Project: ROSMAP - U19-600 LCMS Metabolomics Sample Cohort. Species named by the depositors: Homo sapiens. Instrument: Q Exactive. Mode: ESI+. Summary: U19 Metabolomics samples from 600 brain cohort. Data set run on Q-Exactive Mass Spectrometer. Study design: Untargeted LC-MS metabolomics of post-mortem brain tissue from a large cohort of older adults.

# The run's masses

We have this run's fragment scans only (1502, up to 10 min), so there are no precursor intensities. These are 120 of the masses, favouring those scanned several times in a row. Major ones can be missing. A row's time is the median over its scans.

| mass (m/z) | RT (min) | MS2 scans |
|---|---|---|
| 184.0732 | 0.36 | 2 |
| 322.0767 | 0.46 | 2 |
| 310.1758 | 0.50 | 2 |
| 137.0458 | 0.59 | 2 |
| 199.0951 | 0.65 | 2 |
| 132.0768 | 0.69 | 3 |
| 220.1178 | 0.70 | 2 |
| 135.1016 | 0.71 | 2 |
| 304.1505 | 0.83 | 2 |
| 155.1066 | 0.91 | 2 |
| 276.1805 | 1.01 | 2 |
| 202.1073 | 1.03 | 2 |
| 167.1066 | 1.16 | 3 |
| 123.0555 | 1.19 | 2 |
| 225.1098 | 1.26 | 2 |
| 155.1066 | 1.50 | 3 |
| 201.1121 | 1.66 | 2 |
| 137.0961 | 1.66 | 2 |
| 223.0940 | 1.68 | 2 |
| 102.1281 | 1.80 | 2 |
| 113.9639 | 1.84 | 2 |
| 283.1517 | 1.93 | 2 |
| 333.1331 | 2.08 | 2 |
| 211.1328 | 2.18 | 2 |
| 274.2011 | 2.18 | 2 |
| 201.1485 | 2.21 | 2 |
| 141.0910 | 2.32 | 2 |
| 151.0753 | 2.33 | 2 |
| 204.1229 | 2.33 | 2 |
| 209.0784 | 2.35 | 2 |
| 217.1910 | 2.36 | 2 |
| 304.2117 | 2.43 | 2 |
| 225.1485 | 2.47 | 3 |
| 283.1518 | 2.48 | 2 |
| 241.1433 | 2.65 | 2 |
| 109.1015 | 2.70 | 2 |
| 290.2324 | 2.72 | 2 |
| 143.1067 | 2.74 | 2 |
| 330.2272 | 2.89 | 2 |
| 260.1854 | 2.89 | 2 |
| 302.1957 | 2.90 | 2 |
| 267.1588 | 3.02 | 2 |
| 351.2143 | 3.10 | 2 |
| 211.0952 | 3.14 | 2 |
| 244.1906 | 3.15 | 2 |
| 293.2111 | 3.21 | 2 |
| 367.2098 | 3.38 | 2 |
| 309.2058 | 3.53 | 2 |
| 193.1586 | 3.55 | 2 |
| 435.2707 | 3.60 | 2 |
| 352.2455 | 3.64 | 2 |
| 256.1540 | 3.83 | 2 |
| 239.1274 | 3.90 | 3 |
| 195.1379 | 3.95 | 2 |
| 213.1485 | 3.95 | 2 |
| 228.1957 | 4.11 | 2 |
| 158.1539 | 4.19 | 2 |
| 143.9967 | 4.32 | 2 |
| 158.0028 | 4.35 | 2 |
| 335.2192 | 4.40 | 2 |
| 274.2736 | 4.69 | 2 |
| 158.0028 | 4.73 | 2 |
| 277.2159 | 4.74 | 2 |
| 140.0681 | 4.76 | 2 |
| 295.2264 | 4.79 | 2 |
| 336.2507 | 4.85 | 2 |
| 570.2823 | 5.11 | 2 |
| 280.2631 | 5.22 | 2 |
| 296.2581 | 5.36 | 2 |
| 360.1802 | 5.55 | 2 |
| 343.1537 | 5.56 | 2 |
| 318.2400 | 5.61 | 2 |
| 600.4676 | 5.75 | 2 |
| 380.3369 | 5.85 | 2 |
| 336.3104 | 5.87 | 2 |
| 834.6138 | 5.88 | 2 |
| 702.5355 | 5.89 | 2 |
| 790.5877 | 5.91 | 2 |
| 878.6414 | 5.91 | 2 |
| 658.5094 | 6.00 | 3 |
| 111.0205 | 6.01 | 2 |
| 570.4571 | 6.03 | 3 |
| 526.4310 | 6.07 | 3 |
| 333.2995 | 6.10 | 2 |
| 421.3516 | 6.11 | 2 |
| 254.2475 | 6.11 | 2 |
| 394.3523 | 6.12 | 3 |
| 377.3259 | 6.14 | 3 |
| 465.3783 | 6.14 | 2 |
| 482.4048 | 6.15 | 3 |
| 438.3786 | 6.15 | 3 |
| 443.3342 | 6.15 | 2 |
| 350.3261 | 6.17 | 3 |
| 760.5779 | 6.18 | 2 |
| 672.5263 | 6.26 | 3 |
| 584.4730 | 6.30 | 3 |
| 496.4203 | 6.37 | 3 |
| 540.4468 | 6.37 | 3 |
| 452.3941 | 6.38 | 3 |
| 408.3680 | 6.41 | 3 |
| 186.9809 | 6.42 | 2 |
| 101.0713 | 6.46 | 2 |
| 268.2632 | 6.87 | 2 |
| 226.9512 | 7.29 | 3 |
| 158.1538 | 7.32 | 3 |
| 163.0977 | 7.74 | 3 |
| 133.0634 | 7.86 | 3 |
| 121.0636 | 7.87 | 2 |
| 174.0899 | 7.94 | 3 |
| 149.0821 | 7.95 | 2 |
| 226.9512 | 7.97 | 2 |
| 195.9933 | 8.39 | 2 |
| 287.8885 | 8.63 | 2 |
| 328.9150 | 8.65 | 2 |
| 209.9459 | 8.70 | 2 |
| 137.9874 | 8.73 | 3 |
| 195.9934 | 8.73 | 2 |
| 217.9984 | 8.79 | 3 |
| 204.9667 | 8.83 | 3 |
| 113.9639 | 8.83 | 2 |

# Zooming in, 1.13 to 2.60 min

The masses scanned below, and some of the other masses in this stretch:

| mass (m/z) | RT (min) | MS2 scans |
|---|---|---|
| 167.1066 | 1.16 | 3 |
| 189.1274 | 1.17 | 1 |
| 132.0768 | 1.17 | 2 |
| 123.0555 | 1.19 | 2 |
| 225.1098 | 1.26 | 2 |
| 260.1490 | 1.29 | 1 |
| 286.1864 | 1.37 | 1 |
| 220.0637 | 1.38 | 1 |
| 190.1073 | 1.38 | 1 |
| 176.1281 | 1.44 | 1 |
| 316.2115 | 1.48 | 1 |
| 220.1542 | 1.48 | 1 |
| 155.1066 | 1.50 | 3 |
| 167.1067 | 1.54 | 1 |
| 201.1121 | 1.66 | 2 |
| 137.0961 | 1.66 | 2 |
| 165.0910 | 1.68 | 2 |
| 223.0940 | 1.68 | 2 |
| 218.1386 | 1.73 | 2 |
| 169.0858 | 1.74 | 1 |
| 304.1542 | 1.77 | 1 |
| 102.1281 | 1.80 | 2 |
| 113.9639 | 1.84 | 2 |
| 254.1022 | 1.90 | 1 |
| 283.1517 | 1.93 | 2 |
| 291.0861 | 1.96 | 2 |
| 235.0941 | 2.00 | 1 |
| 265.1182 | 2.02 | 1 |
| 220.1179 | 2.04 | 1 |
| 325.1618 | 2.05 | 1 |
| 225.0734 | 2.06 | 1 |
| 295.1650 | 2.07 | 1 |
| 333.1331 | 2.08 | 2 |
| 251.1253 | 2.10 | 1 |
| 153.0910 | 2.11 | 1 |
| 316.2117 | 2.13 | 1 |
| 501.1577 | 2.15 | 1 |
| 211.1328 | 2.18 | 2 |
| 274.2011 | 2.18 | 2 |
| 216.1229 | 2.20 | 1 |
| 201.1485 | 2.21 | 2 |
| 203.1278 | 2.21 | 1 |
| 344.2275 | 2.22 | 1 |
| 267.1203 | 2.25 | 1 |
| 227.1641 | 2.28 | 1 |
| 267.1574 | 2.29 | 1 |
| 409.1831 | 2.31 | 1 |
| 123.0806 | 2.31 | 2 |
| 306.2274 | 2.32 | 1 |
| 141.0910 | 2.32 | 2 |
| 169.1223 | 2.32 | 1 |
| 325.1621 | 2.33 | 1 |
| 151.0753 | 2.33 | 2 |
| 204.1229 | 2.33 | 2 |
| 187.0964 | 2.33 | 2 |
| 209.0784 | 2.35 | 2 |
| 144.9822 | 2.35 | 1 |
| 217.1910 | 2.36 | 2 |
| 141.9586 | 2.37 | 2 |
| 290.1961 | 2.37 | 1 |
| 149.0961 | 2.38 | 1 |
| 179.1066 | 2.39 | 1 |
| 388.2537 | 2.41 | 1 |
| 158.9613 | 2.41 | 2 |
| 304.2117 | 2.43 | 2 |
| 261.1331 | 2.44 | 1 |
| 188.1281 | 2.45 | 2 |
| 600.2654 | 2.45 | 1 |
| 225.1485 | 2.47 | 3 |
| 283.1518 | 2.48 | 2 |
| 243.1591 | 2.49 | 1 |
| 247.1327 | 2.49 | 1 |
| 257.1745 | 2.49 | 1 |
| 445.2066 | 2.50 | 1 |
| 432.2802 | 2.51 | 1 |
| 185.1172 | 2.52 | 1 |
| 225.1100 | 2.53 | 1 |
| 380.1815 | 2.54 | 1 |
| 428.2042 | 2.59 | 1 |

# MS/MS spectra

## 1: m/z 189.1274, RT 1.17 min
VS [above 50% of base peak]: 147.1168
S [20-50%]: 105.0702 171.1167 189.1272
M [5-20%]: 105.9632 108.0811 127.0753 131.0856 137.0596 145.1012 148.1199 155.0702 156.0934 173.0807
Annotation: Composition C13H17O+; not identified further. (p = 0.93).
Annotated peaks:
  189.1272: C13H17O+ (precursor)
  171.1167: C13H15+
  156.0934: C12H12+•
  147.1168: C11H15+
  145.1012: C11H13+
  131.0856: C10H11+
  105.0702: C8H9+

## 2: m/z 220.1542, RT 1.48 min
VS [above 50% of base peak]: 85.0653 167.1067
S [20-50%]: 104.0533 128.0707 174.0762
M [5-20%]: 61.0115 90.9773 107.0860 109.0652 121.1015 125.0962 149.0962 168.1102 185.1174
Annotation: C10H22NO4+; most likely C10H18O4 as [M+NH4]+. No structure assigned. (p = 0.98).
Annotated peaks:
  185.1174: C10H17O3+
  167.1067: C10H15O2+
  149.0962: C10H13O+
  125.0962: C8H13O+
  121.1015: C9H13+
  109.0652: C7H9O+
  107.0860: C8H11+
  85.0653: C5H9O+

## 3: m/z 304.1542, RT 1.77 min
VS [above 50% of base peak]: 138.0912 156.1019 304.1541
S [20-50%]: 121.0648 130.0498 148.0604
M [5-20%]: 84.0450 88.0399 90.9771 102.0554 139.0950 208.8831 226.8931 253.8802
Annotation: C17H22NO4+; most likely C17H21NO4 as [M+H]+. No structure assigned. (p = 0.83).
Annotated peaks:
  304.1541: C17H22NO4+ (precursor)
  156.1019: C8H14NO2+
  148.0604: C5H10NO4+
  138.0912: C8H12NO+
  130.0498: C5H8NO3+
  121.0648: C8H9O+
  102.0554: C4H8NO2+
  88.0399: C3H6NO2+
  84.0450: C4H6NO+
Ranked candidates for C17H21NO4 [M+H]+:
  CN1C2CC(OC(=O)C(O)Cc3ccccc3)CC1C1OC12 11%
  CN1C2CC3OC3C1CC2OC(=O)C(CO)c1ccccc1 5%
  not listed 84%

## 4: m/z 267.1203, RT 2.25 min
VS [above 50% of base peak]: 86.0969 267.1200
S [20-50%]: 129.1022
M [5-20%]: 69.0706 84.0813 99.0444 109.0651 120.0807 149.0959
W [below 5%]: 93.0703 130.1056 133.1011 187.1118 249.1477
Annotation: Low-mass fragments fit 129.1022 C6H13N2O+, 120.0807 C8H10N+, 109.0651 C7H9O+, 99.0444 C5H7O2+, 93.0703 C7H9+, 86.0969 C5H12N+, 84.0813 C5H10N+. Possible markers: 86.0969 (leucine or isoleucine immonium), 84.0813 (lysine or pipecolate immonium). No formula scored well. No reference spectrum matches.

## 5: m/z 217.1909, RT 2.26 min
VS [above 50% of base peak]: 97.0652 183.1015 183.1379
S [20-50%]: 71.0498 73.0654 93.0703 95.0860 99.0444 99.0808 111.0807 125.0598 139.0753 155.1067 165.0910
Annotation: Ion formula probably C11H25N2O2+. This ion alone may not settle the call. Some main peaks are unassigned, so the spectrum may be mixed.

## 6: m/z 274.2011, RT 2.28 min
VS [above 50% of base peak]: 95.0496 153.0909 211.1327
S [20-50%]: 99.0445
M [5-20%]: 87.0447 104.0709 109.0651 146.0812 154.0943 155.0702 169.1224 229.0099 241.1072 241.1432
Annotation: Ion formula probably C14H28NO4+. (p = 0.69).
Annotated peaks:
  211.1327: C12H19O3+
  169.1224: C10H17O2+
  109.0651: C7H9O+
  99.0445: C5H7O2+
  95.0496: C6H7O+
  87.0447: C4H7O2+

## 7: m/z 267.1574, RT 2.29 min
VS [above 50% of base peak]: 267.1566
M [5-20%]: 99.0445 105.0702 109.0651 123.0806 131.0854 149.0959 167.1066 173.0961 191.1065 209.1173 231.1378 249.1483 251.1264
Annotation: Neutral losses: H2O to 249.1483, 2 H2O to 231.1378. Low-mass fragments fit 149.0959 C10H13O+, 131.0854 C10H11+, 123.0806 C8H11O+, 99.0445 C5H7O2+. No formula scored well. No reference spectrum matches.

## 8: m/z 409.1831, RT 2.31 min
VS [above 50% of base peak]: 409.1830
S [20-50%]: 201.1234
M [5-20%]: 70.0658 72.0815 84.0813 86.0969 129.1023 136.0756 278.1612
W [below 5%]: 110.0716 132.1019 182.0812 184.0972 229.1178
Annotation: Low-mass fragments fit 136.0756 C8H10NO+, 132.1019 C6H14NO2+, 129.1023 C6H13N2O+, 110.0716 C5H8N3+, 86.0969 C5H12N+, 84.0813 C5H10N+. Possible markers: 136.0756 (tyrosine immonium), 110.0716 (histidine immonium), 86.0969 (leucine or isoleucine immonium). No formula scored well. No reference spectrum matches.

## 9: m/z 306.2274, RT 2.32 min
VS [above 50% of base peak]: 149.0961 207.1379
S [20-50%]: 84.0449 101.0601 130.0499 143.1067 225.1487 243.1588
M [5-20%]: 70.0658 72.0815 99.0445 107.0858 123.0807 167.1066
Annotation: Ion formula probably C15H32NO5+. (p = 0.81).
Annotated peaks:
  243.1588: C13H23O4+
  225.1487: C13H21O3+
  207.1379: C13H19O2+
  167.1066: C10H15O2+
  149.0961: C10H13O+
  143.1067: C8H15O2+
  123.0807: C8H11O+
  107.0858: C8H11+
  101.0601: C5H9O2+
  99.0445: C5H7O2+

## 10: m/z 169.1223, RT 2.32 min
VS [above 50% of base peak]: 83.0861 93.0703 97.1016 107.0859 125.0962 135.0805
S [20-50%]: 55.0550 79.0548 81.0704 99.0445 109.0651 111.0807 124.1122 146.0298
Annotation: Composition C10H17O2+; not identified further. (p = 1.00).
Annotated peaks:
  135.0805: C9H11O+
  125.0962: C8H13O+
  111.0807: C7H11O+
  109.0651: C7H9O+
  107.0859: C8H11+
  99.0445: C5H7O2+
  97.1016: C7H13+
  93.0703: C7H9+
  83.0861: C6H11+
  81.0704: C6H9+
  79.0548: C6H7+
  55.0550: C4H7+

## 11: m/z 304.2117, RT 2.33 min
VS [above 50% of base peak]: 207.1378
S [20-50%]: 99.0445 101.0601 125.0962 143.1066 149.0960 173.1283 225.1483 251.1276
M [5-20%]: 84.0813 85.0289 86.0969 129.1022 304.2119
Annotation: C15H30NO5+; most likely C15H26O5 as [M+NH4]+. No structure assigned. A better scan would help confirm this. (p = 0.76).
Annotated peaks:
  304.2119: C15H30NO5+ (precursor)
  225.1483: C13H21O3+
  207.1378: C13H19O2+
  149.0960: C10H13O+
  143.1066: C8H15O2+
  125.0962: C8H13O+
  101.0601: C5H9O2+
  99.0445: C5H7O2+
  85.0289: C4H5O2+

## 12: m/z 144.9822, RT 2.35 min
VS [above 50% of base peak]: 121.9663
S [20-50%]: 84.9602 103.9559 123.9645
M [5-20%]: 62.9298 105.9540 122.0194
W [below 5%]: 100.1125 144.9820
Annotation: Reads as inorganic or metal-containing ion. (p = 0.80)

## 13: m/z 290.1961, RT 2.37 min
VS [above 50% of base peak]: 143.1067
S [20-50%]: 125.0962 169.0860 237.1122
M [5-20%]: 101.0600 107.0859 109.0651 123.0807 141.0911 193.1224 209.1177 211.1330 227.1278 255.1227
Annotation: Ion formula probably C14H28NO5+. (p = 0.77).
Annotated peaks:
  227.1278: C12H19O4+
  211.1330: C12H19O3+
  209.1177: C12H17O3+
  193.1224: C12H17O2+
  143.1067: C8H15O2+
  141.0911: C8H13O2+
  125.0962: C8H13O+
  123.0807: C8H11O+
  109.0651: C7H9O+
  107.0859: C8H11+
  101.0600: C5H9O2+

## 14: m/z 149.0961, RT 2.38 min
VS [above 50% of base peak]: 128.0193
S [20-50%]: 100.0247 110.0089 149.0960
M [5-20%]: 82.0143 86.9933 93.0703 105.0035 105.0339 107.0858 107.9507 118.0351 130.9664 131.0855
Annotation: Ion formula probably C10H13O+. Some main peaks are unassigned, so the spectrum may be mixed.

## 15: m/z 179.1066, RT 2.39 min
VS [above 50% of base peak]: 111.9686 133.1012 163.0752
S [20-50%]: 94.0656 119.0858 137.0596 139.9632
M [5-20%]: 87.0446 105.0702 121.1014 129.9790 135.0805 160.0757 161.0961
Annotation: C11H15O2+; most likely C11H14O2 as [M+H]+. No structure assigned. (p = 0.75).
Annotated peaks:
  163.0752: C10H11O2+
  161.0961: C11H13O+
  137.0596: C8H9O2+
  135.0805: C9H11O+
  133.1012: C10H13+
  121.1014: C9H13+
  119.0858: C9H11+
  105.0702: C8H9+
  87.0446: C4H7O2+

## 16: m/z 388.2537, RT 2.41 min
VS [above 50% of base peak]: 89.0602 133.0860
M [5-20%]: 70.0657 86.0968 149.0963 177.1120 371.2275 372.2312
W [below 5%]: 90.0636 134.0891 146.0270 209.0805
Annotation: [M+NH4]+ of C16H34O9, probably Octaethylene glycol, OCCOCCOCCOCCOCCOCCOCCOCCO. (p = 0.88).
Annotated peaks:
  371.2275: C16H35O9+
  209.0805: C11H13O4+
  177.1120: C8H17O4+ (*CCOCCOCCOCCO)
  149.0963: C10H13O+
  133.0860: C6H13O3+ (*CCOCCOCCO)
  89.0602: C4H9O2+ (*CCOCCO)
Ranked candidates for C16H34O9 [M+NH4]+:
  Octaethylene glycol, OCCOCCOCCOCCOCCOCCOCCOCCO 88%
  not listed 12%

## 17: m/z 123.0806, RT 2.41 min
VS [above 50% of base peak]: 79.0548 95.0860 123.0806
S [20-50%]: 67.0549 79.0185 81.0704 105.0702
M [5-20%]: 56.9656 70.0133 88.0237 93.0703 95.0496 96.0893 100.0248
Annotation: C8H11O+; most likely C8H10O as [M+H]+. No structure assigned. (p = 0.86).
Annotated peaks:
  123.0806: C8H11O+ (precursor)
  105.0702: C8H9+
  95.0860: C7H11+
  95.0496: C6H7O+
  93.0703: C7H9+
  81.0704: C6H9+
  79.0548: C6H7+
  79.0185: C5H3O+
  67.0549: C5H7+

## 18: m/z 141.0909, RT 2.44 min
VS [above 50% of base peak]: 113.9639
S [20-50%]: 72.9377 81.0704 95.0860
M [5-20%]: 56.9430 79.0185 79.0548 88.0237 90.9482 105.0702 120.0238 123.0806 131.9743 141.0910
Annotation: Composition C8H13O2+; not identified further. A better scan would help confirm this. Some main peaks are unassigned, so the spectrum may be mixed.

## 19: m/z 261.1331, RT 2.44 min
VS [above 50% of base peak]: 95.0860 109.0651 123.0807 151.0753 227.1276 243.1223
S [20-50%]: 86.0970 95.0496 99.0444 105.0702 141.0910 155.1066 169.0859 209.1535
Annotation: Neutral losses: H2O to 243.1223. Low-mass fragments fit 155.1066 C9H15O2+, 141.0910 C8H13O2+, 123.0807 C8H11O+, 109.0651 C7H9O+, 99.0444 C5H7O2+, 95.0860 C7H11+, 95.0496 C6H7O+, 86.0970 C5H12N+. Possible markers: 86.0970 (leucine or isoleucine immonium). No formula scored well. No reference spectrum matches.

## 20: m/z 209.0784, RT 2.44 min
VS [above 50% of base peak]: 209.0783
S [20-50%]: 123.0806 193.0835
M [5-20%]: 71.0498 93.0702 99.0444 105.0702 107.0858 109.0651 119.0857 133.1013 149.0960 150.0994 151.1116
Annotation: C9H14NaO4+; most likely C9H14O4 as [M+Na]+. No structure assigned. A better scan would help confirm this. (p = 0.70).
Annotated peaks:
  209.0783: C9H14NaO4+ (precursor)
  123.0806: C8H11O+
  109.0651: C7H9O+
  107.0858: C8H11+
  105.0702: C8H9+
  99.0444: C5H7O2+
  93.0702: C7H9+
  71.0498: C4H7O+

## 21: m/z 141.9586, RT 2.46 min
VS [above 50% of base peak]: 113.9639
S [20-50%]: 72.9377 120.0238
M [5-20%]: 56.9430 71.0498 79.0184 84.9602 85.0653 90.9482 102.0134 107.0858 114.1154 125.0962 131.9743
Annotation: Reads as inorganic or metal-containing ion. (p = 0.80)

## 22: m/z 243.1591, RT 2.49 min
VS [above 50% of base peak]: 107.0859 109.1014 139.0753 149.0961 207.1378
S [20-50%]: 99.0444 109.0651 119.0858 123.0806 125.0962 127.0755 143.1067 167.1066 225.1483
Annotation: Composition C13H23O4+; not identified further. (p = 1.00).
Annotated peaks:
  225.1483: C13H21O3+
  207.1378: C13H19O2+
  167.1066: C10H15O2+
  149.0961: C10H13O+
  143.1067: C8H15O2+
  139.0753: C8H11O2+
  127.0755: C7H11O2+
  125.0962: C8H13O+
  123.0806: C8H11O+
  119.0858: C9H11+
  109.1014: C8H13+
  109.0651: C7H9O+
  107.0859: C8H11+
  99.0444: C5H7O2+

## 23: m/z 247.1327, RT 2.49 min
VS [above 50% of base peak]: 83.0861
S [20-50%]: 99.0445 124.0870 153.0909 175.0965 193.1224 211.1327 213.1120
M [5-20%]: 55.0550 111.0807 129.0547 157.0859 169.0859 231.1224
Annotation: Ion formula probably C15H19O3+. (p = 0.50).
Annotated peaks:
  193.1224: C12H17O2+
  169.0859: C9H13O3+
  157.0859: C8H13O3+
  153.0909: C9H13O2+
  129.0547: C6H9O3+
  111.0807: C7H11O+
  99.0445: C5H7O2+
  83.0861: C6H11+
  55.0550: C4H7+

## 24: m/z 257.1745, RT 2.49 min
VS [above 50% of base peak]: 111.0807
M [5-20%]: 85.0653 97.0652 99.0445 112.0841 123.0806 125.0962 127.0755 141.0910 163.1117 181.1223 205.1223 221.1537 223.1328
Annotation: Composition C14H25O4+; not identified further. (p = 0.98).
Annotated peaks:
  223.1328: C13H19O3+
  221.1537: C14H21O2+
  205.1223: C13H17O2+
  181.1223: C11H17O2+
  163.1117: C11H15O+
  141.0910: C8H13O2+
  127.0755: C7H11O2+
  125.0962: C8H13O+
  123.0806: C8H11O+
  111.0807: C7H11O+
  99.0445: C5H7O2+
  97.0652: C6H9O+
  85.0653: C5H9O+

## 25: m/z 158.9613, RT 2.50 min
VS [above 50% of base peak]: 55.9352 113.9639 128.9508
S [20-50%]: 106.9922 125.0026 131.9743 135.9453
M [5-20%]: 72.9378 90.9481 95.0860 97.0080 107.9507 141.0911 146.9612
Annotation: Reads as inorganic or metal-containing ion. (p = 0.80)

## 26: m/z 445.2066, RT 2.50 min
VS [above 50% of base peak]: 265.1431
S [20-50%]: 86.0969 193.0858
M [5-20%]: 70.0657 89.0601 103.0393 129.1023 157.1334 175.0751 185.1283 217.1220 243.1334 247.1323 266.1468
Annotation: Neutral losses: C6H12O6 to 265.1431. Low-mass fragments fit 157.1334 C8H17N2O+, 129.1023 C6H13N2O+, 103.0393 C4H7O3+, 89.0601 C4H9O2+, 86.0969 C5H12N+, 70.0657 C4H8N+. Possible markers: 89.0601 (polyethylene glycol unit), 86.0969 (leucine or isoleucine immonium). No formula scored well. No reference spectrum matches.

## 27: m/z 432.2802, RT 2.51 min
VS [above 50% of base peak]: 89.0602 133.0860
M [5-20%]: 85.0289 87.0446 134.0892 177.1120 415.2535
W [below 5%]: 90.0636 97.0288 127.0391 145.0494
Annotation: [M+NH4]+ of C18H38O10, probably Nonaethylene glycol, OCCOCCOCCOCCOCCOCCOCCOCCOCCO. (p = 0.86). Likely class: Organooxygen compounds.
Annotated peaks:
  415.2535: C18H39O10+
  177.1120: C8H17O4+ (*CCOCCOCCOCCO)
  145.0494: C6H9O4+
  133.0860: C6H13O3+ (*CCOCCOCCO)
  127.0391: C6H7O3+
  97.0288: C5H5O2+
  89.0602: C4H9O2+ (*CCOCCO)
  87.0446: C4H7O2+
  85.0289: C4H5O2+
Ranked candidates for C18H38O10 [M+NH4]+:
  Nonaethylene glycol, OCCOCCOCCOCCOCCOCCOCCOCCOCCO 86%
  not listed 14%

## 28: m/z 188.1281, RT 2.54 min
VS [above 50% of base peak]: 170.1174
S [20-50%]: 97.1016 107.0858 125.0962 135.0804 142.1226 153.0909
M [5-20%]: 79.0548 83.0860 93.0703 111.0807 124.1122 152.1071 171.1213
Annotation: Tentatively 9-amino-9-oxononanoic acid, NC(=O)CCCCCCCC(=O)O (C9H17NO3, [M+H]+). (p = 0.52).
Annotated peaks:
  170.1174: C9H16NO2+
  153.0909: C9H13O2+
  152.1071: C9H14NO+
  142.1226: C8H16NO+
  135.0804: C9H11O+
  125.0962: C8H13O+
  124.1122: C8H14N+
  111.0807: C7H11O+
  107.0858: C8H11+
  97.1016: C7H13+
  93.0703: C7H9+
  83.0860: C6H11+
  79.0548: C6H7+
Ranked candidates for C9H17NO3 [M+H]+:
  9-amino-9-oxononanoic acid, NC(=O)CCCCCCCC(=O)O 52%
  8-amino-7-oxononanoic acid, CC(N)C(=O)CCCCCC(=O)O 7%
  8-amino-2-methyl-8-oxooctanoic acid, CC(CCCCCC(N)=O)C(=O)O 5%
  not listed 36%

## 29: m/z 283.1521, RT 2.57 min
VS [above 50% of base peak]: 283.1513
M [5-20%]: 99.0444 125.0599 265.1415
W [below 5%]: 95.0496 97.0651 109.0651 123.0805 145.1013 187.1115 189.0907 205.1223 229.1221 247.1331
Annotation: Neutral losses: H2O to 265.1415, 3 H2O to 229.1221. Low-mass fragments fit 145.1013 C11H13+, 123.0805 C8H11O+, 99.0444 C5H7O2+, 97.0651 C6H9O+. No formula scored well. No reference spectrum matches.

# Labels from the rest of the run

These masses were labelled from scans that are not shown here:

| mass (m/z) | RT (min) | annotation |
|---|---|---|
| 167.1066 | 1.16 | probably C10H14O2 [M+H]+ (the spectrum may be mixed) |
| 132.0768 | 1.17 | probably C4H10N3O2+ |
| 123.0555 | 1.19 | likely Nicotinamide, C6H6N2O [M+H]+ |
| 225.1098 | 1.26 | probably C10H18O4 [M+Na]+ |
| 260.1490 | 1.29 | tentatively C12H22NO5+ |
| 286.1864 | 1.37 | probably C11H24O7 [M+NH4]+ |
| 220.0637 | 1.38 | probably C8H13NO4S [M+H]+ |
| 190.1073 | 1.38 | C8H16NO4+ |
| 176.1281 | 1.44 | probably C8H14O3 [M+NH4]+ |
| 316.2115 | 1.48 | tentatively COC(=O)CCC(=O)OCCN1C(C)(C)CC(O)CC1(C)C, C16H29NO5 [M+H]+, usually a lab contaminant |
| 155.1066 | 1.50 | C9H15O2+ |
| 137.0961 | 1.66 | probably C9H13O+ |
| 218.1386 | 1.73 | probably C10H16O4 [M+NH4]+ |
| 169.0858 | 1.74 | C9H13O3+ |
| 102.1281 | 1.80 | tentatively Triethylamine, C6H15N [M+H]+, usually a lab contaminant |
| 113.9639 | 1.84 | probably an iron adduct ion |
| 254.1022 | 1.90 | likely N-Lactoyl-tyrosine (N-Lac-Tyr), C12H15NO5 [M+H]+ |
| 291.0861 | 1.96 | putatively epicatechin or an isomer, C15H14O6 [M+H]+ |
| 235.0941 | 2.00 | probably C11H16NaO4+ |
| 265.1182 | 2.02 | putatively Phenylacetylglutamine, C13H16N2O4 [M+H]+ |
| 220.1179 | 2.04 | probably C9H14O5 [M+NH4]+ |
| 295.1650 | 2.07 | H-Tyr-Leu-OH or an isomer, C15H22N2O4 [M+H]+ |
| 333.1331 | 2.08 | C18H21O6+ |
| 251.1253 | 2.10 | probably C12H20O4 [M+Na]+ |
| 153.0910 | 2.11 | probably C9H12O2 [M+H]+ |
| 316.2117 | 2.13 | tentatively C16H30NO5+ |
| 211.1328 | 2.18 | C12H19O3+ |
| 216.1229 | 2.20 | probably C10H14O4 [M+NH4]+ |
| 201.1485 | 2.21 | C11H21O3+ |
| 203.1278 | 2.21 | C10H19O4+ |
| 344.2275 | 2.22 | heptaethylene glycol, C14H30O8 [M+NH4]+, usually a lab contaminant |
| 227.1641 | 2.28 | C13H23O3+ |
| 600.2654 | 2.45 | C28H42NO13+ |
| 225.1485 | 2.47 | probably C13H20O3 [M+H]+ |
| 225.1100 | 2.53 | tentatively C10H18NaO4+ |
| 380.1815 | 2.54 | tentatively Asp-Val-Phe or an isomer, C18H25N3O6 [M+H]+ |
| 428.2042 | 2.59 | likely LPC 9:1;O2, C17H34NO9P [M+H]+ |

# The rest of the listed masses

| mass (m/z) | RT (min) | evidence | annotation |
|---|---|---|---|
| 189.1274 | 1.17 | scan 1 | C13H17O+ |
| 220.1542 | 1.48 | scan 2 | probably C10H18O4 [M+NH4]+ |
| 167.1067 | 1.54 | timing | probably [M+H-2H2O]+ of the molecule that gives 220.1542 (C10H18O4) |
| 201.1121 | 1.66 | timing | probably [M+H]+ of the molecule that gives 218.1386 (C10H16O4) |
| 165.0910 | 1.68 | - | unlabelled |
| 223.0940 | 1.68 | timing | probably [M+Na]+ of the molecule that gives 218.1386 (C10H16O4) |
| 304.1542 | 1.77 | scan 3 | probably C17H21NO4 [M+H]+ |
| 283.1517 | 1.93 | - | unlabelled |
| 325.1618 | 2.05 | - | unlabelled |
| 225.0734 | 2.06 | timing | probably [M+Na]+ of the molecule that gives 220.1179 (C9H14O5) |
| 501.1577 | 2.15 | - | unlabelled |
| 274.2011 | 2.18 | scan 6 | tentatively C14H28NO4+ |
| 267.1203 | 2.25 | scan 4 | unlabelled |
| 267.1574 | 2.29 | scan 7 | unlabelled |
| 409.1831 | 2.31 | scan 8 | unlabelled |
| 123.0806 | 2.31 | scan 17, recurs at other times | probably C8H10O [M+H]+ (perhaps background, or a peak's tail) |
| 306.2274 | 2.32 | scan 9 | tentatively C15H32NO5+ |
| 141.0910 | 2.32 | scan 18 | probably C8H13O2+ (the spectrum may be mixed) |
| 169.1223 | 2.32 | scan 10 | C10H17O2+ |
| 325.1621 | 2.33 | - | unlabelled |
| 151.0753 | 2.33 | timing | probably [M+H-2H2O]+ of the molecule that gives 209.0784 (C9H14O4) |
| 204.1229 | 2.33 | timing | probably [M+NH4]+ of the molecule that gives 209.0784 (C9H14O4) |
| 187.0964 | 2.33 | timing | probably [M+H]+ of the molecule that gives 209.0784 (C9H14O4) |
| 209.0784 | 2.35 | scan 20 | probably C9H14O4 [M+Na]+ |
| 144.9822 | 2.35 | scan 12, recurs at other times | probably an inorganic or metal-containing ion (perhaps background, or a peak's tail) |
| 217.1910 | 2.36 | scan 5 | tentatively C11H25N2O2+ (the spectrum may be mixed) |
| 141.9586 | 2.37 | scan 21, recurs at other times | probably an inorganic or metal-containing ion (perhaps background, or a peak's tail) |
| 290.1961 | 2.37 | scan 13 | tentatively C14H28NO5+ |
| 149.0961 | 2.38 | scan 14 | tentatively C10H13O+ (the spectrum may be mixed) |
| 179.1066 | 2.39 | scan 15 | probably C11H14O2 [M+H]+ |
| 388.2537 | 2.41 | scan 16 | likely Octaethylene glycol, C16H34O9 [M+NH4]+, usually a lab contaminant |
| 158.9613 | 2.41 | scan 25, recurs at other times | probably an inorganic or metal-containing ion (perhaps background, or a peak's tail) |
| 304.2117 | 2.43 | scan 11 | probably C15H26O5 [M+NH4]+ |
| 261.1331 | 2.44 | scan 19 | unlabelled |
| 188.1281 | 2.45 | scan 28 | tentatively 9-amino-9-oxononanoic acid, C9H17NO3 [M+H]+ |
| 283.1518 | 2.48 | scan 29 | unlabelled |
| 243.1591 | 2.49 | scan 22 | C13H23O4+ |
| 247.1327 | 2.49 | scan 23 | tentatively C15H19O3+ |
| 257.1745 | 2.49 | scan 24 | C14H25O4+ |
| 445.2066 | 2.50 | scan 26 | unlabelled |
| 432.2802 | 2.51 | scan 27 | likely Nonaethylene glycol, C18H38O10 [M+NH4]+, usually a lab contaminant |
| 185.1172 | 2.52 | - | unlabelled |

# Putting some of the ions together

- At 1.48 min, 2 masses probably come from one molecule, C10H18O4: 220.1542 [M+NH4]+ and 167.1067 [M+H-2H2O]+.
- At 1.73 min, 3 masses probably come from one molecule, C10H16O4: 218.1386 [M+NH4]+, 201.1121 [M+H]+ and 223.0940 [M+Na]+.
- At 2.04 min, 2 masses probably come from one molecule, C9H14O5: 220.1179 [M+NH4]+ and 225.0734 [M+Na]+.
- At 2.35 min, 4 masses probably come from one molecule, C9H14O4: 209.0784 [M+Na]+, 187.0964 [M+H]+, 204.1229 [M+NH4]+ and 151.0753 [M+H-2H2O]+.